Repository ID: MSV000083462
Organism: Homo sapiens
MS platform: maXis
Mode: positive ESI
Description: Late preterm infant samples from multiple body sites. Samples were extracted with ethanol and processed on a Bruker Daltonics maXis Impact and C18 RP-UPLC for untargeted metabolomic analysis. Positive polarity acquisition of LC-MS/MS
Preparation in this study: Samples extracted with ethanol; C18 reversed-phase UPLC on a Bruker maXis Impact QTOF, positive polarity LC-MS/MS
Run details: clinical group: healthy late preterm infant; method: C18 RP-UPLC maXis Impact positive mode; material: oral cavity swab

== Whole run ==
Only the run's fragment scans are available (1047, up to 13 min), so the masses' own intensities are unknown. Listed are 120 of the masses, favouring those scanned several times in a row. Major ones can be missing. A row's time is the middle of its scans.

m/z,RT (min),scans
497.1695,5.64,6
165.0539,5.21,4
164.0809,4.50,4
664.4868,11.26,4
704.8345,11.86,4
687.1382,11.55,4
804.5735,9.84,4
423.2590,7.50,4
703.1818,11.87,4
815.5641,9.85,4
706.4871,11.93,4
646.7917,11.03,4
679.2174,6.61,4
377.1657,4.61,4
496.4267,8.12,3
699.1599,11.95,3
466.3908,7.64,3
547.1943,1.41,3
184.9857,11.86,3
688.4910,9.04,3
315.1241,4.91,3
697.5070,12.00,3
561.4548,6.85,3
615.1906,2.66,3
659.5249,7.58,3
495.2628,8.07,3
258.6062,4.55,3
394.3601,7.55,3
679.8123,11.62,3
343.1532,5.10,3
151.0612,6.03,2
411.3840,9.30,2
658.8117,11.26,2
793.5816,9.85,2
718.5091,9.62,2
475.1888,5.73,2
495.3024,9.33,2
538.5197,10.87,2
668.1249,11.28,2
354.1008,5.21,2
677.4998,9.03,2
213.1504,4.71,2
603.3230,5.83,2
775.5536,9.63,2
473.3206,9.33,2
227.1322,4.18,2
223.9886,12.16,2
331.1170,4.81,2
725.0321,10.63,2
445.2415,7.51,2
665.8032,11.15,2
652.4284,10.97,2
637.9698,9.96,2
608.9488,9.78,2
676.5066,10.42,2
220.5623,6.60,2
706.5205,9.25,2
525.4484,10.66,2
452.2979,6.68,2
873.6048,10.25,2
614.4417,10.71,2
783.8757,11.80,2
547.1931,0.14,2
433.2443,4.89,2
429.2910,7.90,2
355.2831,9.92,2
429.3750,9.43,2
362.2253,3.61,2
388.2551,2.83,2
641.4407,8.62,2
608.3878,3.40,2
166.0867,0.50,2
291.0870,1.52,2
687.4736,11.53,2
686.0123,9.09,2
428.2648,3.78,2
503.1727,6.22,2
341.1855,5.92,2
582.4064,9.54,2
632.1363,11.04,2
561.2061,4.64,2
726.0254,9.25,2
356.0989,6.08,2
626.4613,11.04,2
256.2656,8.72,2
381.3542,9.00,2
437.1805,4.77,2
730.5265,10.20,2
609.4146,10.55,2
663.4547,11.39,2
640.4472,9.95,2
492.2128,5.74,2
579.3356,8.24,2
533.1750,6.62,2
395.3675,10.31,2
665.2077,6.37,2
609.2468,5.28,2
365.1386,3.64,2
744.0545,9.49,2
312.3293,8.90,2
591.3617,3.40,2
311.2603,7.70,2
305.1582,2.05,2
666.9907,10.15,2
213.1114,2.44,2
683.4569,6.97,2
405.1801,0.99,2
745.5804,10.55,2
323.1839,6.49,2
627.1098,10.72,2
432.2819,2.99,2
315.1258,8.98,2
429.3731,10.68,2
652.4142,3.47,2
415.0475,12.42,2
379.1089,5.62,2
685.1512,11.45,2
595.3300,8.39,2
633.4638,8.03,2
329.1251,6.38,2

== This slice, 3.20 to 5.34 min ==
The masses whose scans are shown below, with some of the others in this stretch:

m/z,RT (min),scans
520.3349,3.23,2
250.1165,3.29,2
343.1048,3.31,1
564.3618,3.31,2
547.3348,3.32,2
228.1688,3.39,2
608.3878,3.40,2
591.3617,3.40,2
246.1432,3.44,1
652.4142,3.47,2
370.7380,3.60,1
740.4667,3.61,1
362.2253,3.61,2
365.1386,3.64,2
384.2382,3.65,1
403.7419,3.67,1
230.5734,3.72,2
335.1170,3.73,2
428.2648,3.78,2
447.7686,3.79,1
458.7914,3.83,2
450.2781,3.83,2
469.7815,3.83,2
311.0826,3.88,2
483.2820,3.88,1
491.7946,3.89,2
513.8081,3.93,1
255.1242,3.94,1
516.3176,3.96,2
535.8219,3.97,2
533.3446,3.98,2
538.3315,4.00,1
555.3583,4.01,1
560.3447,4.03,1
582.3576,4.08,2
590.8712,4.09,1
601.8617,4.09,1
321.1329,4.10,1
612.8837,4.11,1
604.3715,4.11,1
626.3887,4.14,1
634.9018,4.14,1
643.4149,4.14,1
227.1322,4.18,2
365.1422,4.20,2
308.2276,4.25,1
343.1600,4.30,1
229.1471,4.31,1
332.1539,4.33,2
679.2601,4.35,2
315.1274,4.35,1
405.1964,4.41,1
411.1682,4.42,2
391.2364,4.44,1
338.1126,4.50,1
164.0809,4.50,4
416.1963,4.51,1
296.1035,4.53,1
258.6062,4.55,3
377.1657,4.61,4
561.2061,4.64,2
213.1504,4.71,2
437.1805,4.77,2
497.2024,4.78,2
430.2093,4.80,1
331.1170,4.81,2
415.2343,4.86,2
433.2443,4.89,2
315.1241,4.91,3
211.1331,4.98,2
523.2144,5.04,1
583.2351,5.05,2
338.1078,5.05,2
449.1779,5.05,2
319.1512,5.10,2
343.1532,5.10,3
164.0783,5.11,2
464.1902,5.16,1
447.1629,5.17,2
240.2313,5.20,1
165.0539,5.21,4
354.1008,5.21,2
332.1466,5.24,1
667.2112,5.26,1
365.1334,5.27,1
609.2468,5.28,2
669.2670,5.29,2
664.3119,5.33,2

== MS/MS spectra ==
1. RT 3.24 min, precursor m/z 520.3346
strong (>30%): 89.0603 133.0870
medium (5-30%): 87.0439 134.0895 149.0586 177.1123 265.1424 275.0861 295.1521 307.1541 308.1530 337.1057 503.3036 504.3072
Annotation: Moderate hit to undecaethylene glycol, C(COCCOCCOCCOCCOCCOCCOCCO)OCCOCCOCCO; C22H46O12 as [M+NH4]+. The formula is firmer than the structure. Compound class: Organooxygen compounds.
Peak formulas, by exact mass: m/z 503.3036 C22H47O12+ | m/z 177.1123 C8H17O4+ | m/z 133.0870 C6H13O3+ | m/z 89.0603 C4H9O2+ | m/z 87.0439 C4H7O2+

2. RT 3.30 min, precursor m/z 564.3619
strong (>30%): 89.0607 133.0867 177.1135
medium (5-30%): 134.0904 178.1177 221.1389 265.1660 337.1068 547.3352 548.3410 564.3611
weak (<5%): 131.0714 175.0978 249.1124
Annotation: C24H50O13, [M+NH4]+: dodecaethylene glycol or an isomer (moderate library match). OCCOCCOCCOCCOCCOCCOCCOCCOCCOCCOCCOCCO. Class: Organic oxygen compounds / Organooxygen compounds.
Peak formulas, by exact mass: m/z 564.3611 C24H54NO13+ precursor | m/z 547.3352 C24H51O13+ | m/z 265.1660 C12H25O6+ | m/z 221.1389 C10H21O5+ | m/z 177.1135 C8H17O4+ | m/z 175.0978 C8H15O4+ | m/z 133.0867 C6H13O3+ | m/z 131.0714 C6H11O3+ | m/z 89.0607 C4H9O2+

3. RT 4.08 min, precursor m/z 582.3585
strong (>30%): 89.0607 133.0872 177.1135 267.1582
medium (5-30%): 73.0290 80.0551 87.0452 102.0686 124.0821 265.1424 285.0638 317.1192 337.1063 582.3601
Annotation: Ion formula probably C38H48NO4+. Another ion of the same compound would help confirm this. (p = 0.66).
Peak formulas, by exact mass: m/z 582.3601 C38H48NO4+ precursor | m/z 317.1192 C21H17O3+ | m/z 267.1582 C15H23O4+ | m/z 265.1424 C15H21O4+ | m/z 87.0452 C4H7O2+ | m/z 73.0290 C3H5O2+

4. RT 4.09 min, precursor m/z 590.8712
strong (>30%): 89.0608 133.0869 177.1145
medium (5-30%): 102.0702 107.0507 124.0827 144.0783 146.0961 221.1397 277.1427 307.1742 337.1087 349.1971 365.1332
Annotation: Small ions: 89.0608 C4H9O2+.

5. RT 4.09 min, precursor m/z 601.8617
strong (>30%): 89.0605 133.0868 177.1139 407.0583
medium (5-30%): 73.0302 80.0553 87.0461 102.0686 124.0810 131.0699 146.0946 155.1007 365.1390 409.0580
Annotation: Small ions: 89.0605 C4H9O2+, 87.0461 C4H7O2+, 73.0302 C3H5O2+.

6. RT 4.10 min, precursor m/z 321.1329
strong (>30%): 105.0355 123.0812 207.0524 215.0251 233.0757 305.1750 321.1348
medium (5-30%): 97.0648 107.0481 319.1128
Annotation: Ion formula probably C17H21O6+. A better scan would help confirm this.

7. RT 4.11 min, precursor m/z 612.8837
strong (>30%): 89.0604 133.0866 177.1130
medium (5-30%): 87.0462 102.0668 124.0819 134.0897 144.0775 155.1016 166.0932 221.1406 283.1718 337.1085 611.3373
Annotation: Small ions: 89.0604 C4H9O2+, 87.0462 C4H7O2+.

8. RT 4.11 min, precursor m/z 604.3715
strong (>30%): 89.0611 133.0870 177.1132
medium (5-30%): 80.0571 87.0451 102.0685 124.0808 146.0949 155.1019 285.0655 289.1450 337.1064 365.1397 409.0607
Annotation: Small ions: 89.0611 C4H9O2+, 87.0451 C4H7O2+.

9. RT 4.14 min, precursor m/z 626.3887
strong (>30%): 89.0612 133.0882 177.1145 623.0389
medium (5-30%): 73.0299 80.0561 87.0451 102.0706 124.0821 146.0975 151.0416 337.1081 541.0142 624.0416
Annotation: Small ions: 89.0612 C4H9O2+, 87.0451 C4H7O2+, 73.0299 C3H5O2+.

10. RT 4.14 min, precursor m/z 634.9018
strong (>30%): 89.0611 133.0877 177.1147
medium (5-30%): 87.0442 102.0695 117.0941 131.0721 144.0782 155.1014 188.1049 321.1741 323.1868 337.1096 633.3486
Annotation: Small ions: 89.0611 C4H9O2+, 87.0442 C4H7O2+.

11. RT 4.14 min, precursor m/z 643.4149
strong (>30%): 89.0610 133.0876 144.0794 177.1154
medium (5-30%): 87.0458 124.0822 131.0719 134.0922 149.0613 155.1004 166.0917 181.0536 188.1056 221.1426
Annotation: Small ions: 89.0610 C4H9O2+, 87.0458 C4H7O2+.

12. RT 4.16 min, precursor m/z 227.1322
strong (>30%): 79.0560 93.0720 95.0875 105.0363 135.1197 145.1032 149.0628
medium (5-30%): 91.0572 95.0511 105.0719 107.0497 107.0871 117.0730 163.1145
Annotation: Small ions: 107.0871 C8H11+, 95.0875 C7H11+, 95.0511 C6H7O+, 93.0720 C7H9+, 79.0560 C6H7+.

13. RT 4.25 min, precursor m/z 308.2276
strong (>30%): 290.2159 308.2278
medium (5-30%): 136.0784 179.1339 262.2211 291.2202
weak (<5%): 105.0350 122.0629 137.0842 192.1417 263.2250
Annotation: Neutral losses: H2O to 290.2159, CH2O2 to 262.2211.

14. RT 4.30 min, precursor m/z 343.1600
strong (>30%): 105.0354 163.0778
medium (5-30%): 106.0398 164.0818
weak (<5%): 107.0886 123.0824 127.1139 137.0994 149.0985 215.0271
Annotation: Ion formula probably C18H20FN4O2+. A better scan would help confirm this. (p = 0.76).
Peak formulas, by exact mass: m/z 163.0778 C10H11O2+ | m/z 127.1139 C8H15O+

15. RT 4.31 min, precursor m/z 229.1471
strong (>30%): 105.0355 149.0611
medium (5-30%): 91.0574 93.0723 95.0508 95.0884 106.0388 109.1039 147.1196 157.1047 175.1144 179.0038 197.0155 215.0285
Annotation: Neutral losses: 3 H2O to 175.1144.

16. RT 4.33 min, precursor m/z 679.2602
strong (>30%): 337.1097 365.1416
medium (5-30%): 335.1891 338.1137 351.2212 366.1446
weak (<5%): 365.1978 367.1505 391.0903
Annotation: Formula candidates: C33H43O15+, score 0.49.

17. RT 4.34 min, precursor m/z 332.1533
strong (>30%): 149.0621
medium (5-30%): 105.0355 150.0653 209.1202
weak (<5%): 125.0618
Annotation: [M+NH4]+ of C18H18O5, probably Diethylene glycol dibenzoate, O=C(OCCOCCOC(=O)c1ccccc1)c1ccccc1. (p = 0.83). Class: Benzene and substituted derivatives. A better scan would help confirm this.
Possible structures for C18H18O5 [M+NH4]+ (probability): Diethylene glycol dibenzoate, O=C(OCCOCCOC(=O)c1ccccc1)c1ccccc1, p=0.83 | something else, p=0.17
Peak formulas, by exact mass: m/z 149.0621 C9H9O2+ (piece *CCOC(=O)c1ccccc1) | m/z 125.0618 C7H9O2+ | m/z 105.0355 C7H5O+ benzoyl

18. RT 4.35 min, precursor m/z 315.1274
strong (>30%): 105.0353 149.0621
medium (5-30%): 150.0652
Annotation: Likely Diethylene glycol dibenzoate, O=C(OCCOCCOC(=O)c1ccccc1)c1ccccc1 or a close isomer (C18H18O5, [M+H]+). (p = 0.89).
Possible structures for C18H18O5 [M+H]+ (probability): Diethylene glycol dibenzoate, O=C(OCCOCCOC(=O)c1ccccc1)c1ccccc1, p=0.48 | something else, p=0.52
Peak formulas, by exact mass: m/z 149.0621 C9H9O2+ | m/z 105.0353 C7H5O+

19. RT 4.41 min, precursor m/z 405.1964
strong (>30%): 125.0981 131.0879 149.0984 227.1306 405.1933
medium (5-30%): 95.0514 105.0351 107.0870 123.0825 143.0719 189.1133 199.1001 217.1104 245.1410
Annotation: Small ions: 123.0825 C8H11O+, 107.0870 C8H11+.

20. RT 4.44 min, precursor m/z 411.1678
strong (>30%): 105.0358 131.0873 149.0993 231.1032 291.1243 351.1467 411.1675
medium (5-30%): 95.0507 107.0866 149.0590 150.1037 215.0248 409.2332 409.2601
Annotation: Likely formula C18H28O9 ([M+Na]+, ion C18H28NaO9+). (p = 0.91).
Peak formulas, by exact mass: m/z 411.1675 C18H28NaO9+ precursor | m/z 131.0873 C10H11+ | m/z 107.0866 C8H11+ | m/z 105.0358 C7H5O+ | m/z 95.0507 C6H7O+

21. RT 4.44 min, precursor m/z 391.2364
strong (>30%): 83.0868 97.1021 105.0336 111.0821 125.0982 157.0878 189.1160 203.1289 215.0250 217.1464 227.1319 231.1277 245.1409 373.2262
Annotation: Ion formula probably C19H35O8+.
Peak formulas, by exact mass: m/z 373.2262 C19H33O7+ | m/z 245.1409 C12H21O5+ | m/z 217.1464 C11H21O4+ | m/z 203.1289 C10H19O4+ | m/z 157.0878 C8H13O3+ | m/z 125.0982 C8H13O+ | m/z 111.0821 C7H11O+ | m/z 105.0336 C7H5O+ | m/z 97.1021 C7H13+ | m/z 83.0868 C6H11+

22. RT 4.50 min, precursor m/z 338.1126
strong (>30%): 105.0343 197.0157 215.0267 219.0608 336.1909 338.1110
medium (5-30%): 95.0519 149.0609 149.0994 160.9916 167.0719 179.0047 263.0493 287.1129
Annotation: Ion formula probably C18H18NaO5+. What was isolated is the M+1 isotope of that ion.

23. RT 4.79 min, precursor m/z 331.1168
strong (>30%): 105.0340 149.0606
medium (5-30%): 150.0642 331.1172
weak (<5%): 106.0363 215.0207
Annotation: Likely formula C18H18O6 ([M+H]+, ion C18H19O6+). (p = 0.94). Class: Benzene and substituted derivatives.
Possible structures for C18H18O6 [M+H]+ (probability): O=C(OCCOOCCOC(=O)c1ccccc1)c1ccccc1 (in silico), p=0.11 | O=C(OCCOCCOC(=O)c1ccccc1O)c1ccccc1 (in silico), p=0.04 | something else, p=0.85
Peak formulas, by exact mass: m/z 331.1172 C18H19O6+ precursor | m/z 149.0606 C9H9O2+ | m/z 105.0340 C7H5O+

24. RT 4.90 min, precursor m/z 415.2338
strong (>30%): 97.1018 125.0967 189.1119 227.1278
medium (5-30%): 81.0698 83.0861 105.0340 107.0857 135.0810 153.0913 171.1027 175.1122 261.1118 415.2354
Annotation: Ion formula C21H35O8+; adduct and structure open. (p = 0.96).
Peak formulas, by exact mass: m/z 415.2354 C21H35O8+ precursor | m/z 227.1278 C12H19O4+ | m/z 189.1119 C9H17O4+ | m/z 175.1122 C12H15O+ | m/z 171.1027 C9H15O3+ | m/z 153.0913 C9H13O2+ | m/z 135.0810 C9H11O+ | m/z 125.0967 C8H13O+ | m/z 107.0857 C8H11+ | m/z 105.0340 C7H5O+ | m/z 97.1018 C7H13+ | m/z 83.0861 C6H11+ | m/z 81.0698 C6H9+

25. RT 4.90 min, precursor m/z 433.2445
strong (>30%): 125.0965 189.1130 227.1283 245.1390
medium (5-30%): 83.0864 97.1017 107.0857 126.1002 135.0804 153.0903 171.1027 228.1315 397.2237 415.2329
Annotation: Ion formula probably C21H37O9+.
Peak formulas, by exact mass: m/z 415.2329 C21H35O8+ | m/z 397.2237 C21H33O7+ | m/z 245.1390 C12H21O5+ | m/z 227.1283 C12H19O4+ | m/z 189.1130 C9H17O4+ | m/z 171.1027 C9H15O3+ | m/z 153.0903 C9H13O2+ | m/z 135.0804 C9H11O+ | m/z 125.0965 C8H13O+ | m/z 107.0857 C8H11+ | m/z 97.1017 C7H13+ | m/z 83.0864 C6H11+

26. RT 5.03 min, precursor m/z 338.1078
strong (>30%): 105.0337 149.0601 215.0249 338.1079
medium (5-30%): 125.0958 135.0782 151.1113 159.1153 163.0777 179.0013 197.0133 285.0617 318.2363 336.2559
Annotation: [M+Na]+ of C18H18O5; best candidate, uncertain: Diethylene glycol dibenzoate, O=C(OCCOCCOC(=O)c1ccccc1)c1ccccc1. What was isolated is the M+1 isotope of that ion. (p = 0.57)

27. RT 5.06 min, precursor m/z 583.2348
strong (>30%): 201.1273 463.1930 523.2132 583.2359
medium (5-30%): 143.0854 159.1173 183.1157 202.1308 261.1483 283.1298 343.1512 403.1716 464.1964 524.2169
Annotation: Ion formula probably C26H40NaO13+. (p = 0.58).
Peak formulas, by exact mass: m/z 583.2359 C26H40NaO13+ precursor | m/z 523.2132 C24H36NaO11+ | m/z 403.1716 C20H28NaO7+ | m/z 343.1512 C18H24NaO5+ | m/z 283.1298 C16H20NaO3+ | m/z 159.1173 C12H15+

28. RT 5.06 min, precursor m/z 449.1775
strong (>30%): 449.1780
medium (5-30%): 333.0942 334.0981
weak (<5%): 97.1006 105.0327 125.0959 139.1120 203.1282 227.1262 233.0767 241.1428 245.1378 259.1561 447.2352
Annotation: Ion formula probably C21H30NaO9+. A better scan would help confirm this. (p = 0.87).
Peak formulas, by exact mass: m/z 449.1780 C21H30NaO9+ precursor | m/z 333.0942 C15H18NaO7+ | m/z 259.1561 C13H23O5+ | m/z 233.0767 C11H14NaO4+ | m/z 203.1282 C10H19O4+ | m/z 139.1120 C9H15O+ | m/z 97.1006 C7H13+

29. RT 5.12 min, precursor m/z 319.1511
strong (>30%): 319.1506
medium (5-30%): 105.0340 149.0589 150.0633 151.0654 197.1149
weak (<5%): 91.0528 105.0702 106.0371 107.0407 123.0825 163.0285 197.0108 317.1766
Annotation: Likely formula C16H24O5 ([M+Na]+, ion C16H24NaO5+). (p = 0.93). Class: Benzene and substituted derivatives.
Possible structures for C16H24O5 [M+Na]+ (probability): 2-[2-(2-propoxyethoxy)ethoxy]ethyl benzoate, CCCOCCOCCOCCOC(=O)c1ccccc1 (in silico), p=0.13 | 2-[2-(2-hydroxypropoxy)propoxy]propyl benzoate, CC(O)COC(C)COC(C)COC(=O)c1ccccc1, p=0.08 | CC(CO)OCC(C)OCC(C)OC(=O)c1ccccc1, p=0.06 | 2-[2-(2-propan-2-yloxyethoxy)ethoxy]ethyl benzoate, CC(C)OCCOCCOCCOC(=O)c1ccccc1, p=0.05 | something else, p=0.68
Peak formulas, by exact mass: m/z 319.1506 C16H24NaO5+ precursor | m/z 197.1149 C9H18NaO3+ | m/z 123.0825 C8H11O+ | m/z 105.0702 C8H9+ | m/z 105.0340 C7H5O+

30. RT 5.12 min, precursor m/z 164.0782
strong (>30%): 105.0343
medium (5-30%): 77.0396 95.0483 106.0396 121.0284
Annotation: Ion formula C10H11O2+; adduct and structure open. What was isolated is the M+1 isotope of that ion. (p = 0.95)

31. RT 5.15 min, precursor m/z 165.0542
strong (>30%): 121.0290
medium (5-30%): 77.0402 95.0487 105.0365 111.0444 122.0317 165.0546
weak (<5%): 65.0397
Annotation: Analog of 4-Allylpyrocatechol (C=CCc1ccc(O)c(O)c1); mass difference +13.9793, +O -H2. Ion C9H9O3+, neutral C9H8O3. The formula is firmer than the structure.
Peak formulas, by exact mass: m/z 165.0546 C9H9O3+ precursor | m/z 121.0290 C7H5O2+ | m/z 95.0487 C6H7O+ | m/z 65.0397 C5H5+

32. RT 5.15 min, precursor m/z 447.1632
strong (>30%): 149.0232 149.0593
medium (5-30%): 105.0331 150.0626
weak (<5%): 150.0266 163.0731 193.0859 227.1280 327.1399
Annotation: Likely formula C23H26O9 ([M+H]+, ion C23H27O9+). (p = 0.70). Class: Benzene and substituted derivatives.
Possible structures for C23H26O9 [M+H]+ (probability): O=C(OCCOCCOCCOCCOC(=O)c1ccccc1C(=O)O)c1ccccc1 (in silico), p=0.13 | O=C(OCCOCCOC(=O)c1ccccc1C(=O)OCCOCCO)c1ccccc1 (in silico), p=0.06 | something else, p=0.81
Peak formulas, by exact mass: m/z 149.0593 C9H9O2+ | m/z 149.0232 C8H5O3+ | m/z 105.0331 C7H5O+

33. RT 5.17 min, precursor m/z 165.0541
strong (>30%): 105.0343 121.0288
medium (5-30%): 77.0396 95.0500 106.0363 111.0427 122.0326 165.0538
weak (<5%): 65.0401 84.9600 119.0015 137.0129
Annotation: Ion formula C9H9O3+; adduct and structure open. (p = 0.99).
Peak formulas, by exact mass: m/z 165.0538 C9H9O3+ precursor | m/z 121.0288 C7H5O2+ | m/z 111.0427 C6H7O2+ | m/z 105.0343 C7H5O+ | m/z 95.0500 C6H7O+ | m/z 77.0396 C6H5+ | m/z 65.0401 C5H5+

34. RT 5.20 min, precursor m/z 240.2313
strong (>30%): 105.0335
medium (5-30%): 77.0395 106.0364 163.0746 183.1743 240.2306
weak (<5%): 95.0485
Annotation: Ion formula C15H30NO+; adduct and structure open. A better scan would help confirm this.

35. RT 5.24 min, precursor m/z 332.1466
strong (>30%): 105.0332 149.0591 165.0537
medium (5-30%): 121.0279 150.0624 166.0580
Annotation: [M+NH4]+ of C18H18O5, probably Diethylene glycol dibenzoate, O=C(OCCOCCOC(=O)c1ccccc1)c1ccccc1. (p = 0.80). Class: Benzene and substituted derivatives. A better scan would help confirm this.
Possible structures for C18H18O5 [M+NH4]+ (probability): Diethylene glycol dibenzoate, O=C(OCCOCCOC(=O)c1ccccc1)c1ccccc1, p=0.80 | something else, p=0.20
Peak formulas, by exact mass: m/z 165.0537 C9H9O3+ (piece *OCCOC(=O)c1ccccc1) | m/z 149.0591 C9H9O2+ (piece *CCOC(=O)c1ccccc1) | m/z 121.0279 C7H5O2+ (piece *OC(=O)c1ccccc1) | m/z 105.0332 C7H5O+ benzoyl

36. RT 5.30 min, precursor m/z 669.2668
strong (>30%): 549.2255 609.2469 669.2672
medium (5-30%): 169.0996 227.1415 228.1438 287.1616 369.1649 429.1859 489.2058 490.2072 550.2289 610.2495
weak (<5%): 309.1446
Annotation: Ion formula probably C30H46NaO15+. A better scan would help confirm this. (p = 0.70).
Peak formulas, by exact mass: m/z 609.2469 C28H42NaO13+ | m/z 549.2255 C24H37O14+ | m/z 489.2058 C24H34NaO9+ | m/z 429.1859 C22H30NaO7+ | m/z 369.1649 C20H26NaO5+ | m/z 309.1446 C18H22NaO3+ | m/z 287.1616 C16H24NaO3+

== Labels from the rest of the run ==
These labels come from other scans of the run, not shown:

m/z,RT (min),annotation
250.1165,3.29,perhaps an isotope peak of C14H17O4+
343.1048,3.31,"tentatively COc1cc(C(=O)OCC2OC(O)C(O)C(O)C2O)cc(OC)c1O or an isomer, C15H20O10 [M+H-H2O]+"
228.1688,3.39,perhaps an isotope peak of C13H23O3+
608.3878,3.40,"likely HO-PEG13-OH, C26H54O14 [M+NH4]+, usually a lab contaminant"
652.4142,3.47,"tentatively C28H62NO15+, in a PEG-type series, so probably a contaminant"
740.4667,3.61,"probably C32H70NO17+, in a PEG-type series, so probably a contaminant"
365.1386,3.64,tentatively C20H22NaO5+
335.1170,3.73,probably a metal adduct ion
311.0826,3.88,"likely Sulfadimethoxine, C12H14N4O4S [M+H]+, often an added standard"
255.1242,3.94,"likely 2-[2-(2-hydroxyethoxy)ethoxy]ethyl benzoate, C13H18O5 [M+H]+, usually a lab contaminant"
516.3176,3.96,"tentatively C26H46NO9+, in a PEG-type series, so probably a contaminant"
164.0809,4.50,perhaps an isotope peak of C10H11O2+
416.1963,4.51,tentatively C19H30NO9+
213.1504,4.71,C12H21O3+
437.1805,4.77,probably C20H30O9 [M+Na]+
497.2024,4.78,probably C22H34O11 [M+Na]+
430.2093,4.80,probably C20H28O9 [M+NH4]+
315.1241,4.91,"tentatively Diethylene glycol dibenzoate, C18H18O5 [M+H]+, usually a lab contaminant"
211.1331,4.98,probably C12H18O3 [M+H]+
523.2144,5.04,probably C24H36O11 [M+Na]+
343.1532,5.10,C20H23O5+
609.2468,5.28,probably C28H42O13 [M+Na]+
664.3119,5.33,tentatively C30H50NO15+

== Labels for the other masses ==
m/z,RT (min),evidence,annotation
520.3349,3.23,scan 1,"tentatively undecaethylene glycol or an isomer, C22H46O12 [M+NH4]+, usually a lab contaminant"
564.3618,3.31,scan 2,"tentatively dodecaethylene glycol or an isomer, C24H50O13 [M+NH4]+, usually a lab contaminant"
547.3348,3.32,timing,"probably [M+H]+ of the molecule that gives 564.3618 (tentatively dodecaethylene glycol or an isomer), usually a lab contaminant"
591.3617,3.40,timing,"probably [M+H]+ of the molecule that gives 608.3878 (likely HO-PEG13-OH), usually a lab contaminant"
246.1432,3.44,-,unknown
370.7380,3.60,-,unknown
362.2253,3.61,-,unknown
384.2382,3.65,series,"likely an ethoxylated polymer, in a series 44.026 Da apart in neutral mass"
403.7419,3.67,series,"likely an ethoxylated polymer, in a series 44.026 Da apart in neutral mass"
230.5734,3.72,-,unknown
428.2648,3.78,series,"likely an ethoxylated polymer, in a series 44.026 Da apart in neutral mass"
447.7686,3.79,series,"likely an ethoxylated polymer, in a series 44.026 Da apart in neutral mass"
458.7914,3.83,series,"likely an ethoxylated polymer, in a series 44.026 Da apart in neutral mass"
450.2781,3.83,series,"likely an ethoxylated polymer, in a series 44.026 Da apart in neutral mass"
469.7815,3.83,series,"likely an ethoxylated polymer, in a series 44.026 Da apart in neutral mass"
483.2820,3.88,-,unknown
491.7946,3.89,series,"likely an ethoxylated polymer, in a series 44.026 Da apart in neutral mass"
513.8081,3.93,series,"likely an ethoxylated polymer, in a series 44.026 Da apart in neutral mass"
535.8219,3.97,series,"likely an ethoxylated polymer, in a series 44.026 Da apart in neutral mass"
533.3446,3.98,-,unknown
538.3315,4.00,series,"likely an ethoxylated polymer, in a series 44.026 Da apart in neutral mass"
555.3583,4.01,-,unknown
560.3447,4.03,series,"likely an ethoxylated polymer, in a series 44.026 Da apart in neutral mass"
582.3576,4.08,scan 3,"tentatively C38H48NO4+, in a PEG-type series, so probably a contaminant"
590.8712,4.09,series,"likely an ethoxylated polymer, in a series 44.026 Da apart in neutral mass"
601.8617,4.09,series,"likely an ethoxylated polymer, in a series 44.026 Da apart in neutral mass"
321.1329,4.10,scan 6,tentatively C17H21O6+
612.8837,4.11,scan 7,unknown
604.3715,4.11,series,"likely an ethoxylated polymer, in a series 44.026 Da apart in neutral mass"
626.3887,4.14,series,"likely an ethoxylated polymer, in a series 44.026 Da apart in neutral mass"
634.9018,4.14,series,"likely an ethoxylated polymer, in a series 44.026 Da apart in neutral mass"
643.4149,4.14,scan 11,unknown
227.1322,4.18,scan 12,unknown
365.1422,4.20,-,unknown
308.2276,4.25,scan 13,unknown
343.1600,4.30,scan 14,tentatively C18H20FN4O2+
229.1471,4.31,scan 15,unknown
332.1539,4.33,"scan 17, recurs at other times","likely Diethylene glycol dibenzoate, C18H18O5 [M+NH4]+, usually a lab contaminant (perhaps background, or a peak's tail)"
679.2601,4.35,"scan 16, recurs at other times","unknown (perhaps background, or a peak's tail)"
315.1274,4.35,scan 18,"likely Diethylene glycol dibenzoate or an isomer, C18H18O5 [M+H]+, usually a lab contaminant"
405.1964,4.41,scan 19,unknown
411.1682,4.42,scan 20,probably C18H28O9 [M+Na]+
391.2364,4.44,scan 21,tentatively C19H35O8+
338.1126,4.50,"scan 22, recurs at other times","perhaps an isotope peak of C18H18NaO5+ (perhaps background, or a peak's tail)"
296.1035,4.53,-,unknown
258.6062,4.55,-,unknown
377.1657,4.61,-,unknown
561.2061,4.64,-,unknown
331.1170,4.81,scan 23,probably C18H18O6 [M+H]+
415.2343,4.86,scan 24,C21H35O8+
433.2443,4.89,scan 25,tentatively C21H37O9+
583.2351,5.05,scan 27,tentatively C26H40NaO13+
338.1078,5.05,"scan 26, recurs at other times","perhaps an isotope peak of C18H18NaO5+ (perhaps background, or a peak's tail)"
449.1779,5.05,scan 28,tentatively C21H30NaO9+
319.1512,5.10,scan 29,probably C16H24O5 [M+Na]+
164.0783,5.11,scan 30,perhaps an isotope peak of C10H11O2+
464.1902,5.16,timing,probably [M+NH4]+ of the molecule that gives 447.1629 (C23H26O9)
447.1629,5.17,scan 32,probably C23H26O9 [M+H]+
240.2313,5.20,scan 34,probably C15H30NO+
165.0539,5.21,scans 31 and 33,C9H9O3+
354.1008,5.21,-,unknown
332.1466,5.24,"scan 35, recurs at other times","likely Diethylene glycol dibenzoate, C18H18O5 [M+NH4]+, usually a lab contaminant (perhaps background, or a peak's tail)"
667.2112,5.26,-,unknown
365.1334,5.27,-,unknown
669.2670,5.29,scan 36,tentatively C30H46NaO15+

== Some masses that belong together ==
- At 3.31 min, 2 masses probably come from one molecule, tentatively dodecaethylene glycol or an isomer (C24H50O13), usually a lab contaminant: 564.3618 [M+NH4]+ and 547.3348 [M+H]+.
- At 3.40 min, 2 masses probably come from one molecule, likely HO-PEG13-OH (C26H54O14), usually a lab contaminant: 608.3878 [M+NH4]+ and 591.3617 [M+H]+.
- At 5.17 min, 2 masses probably come from one molecule, C23H26O9: 447.1629 [M+H]+ and 464.1902 [M+NH4]+.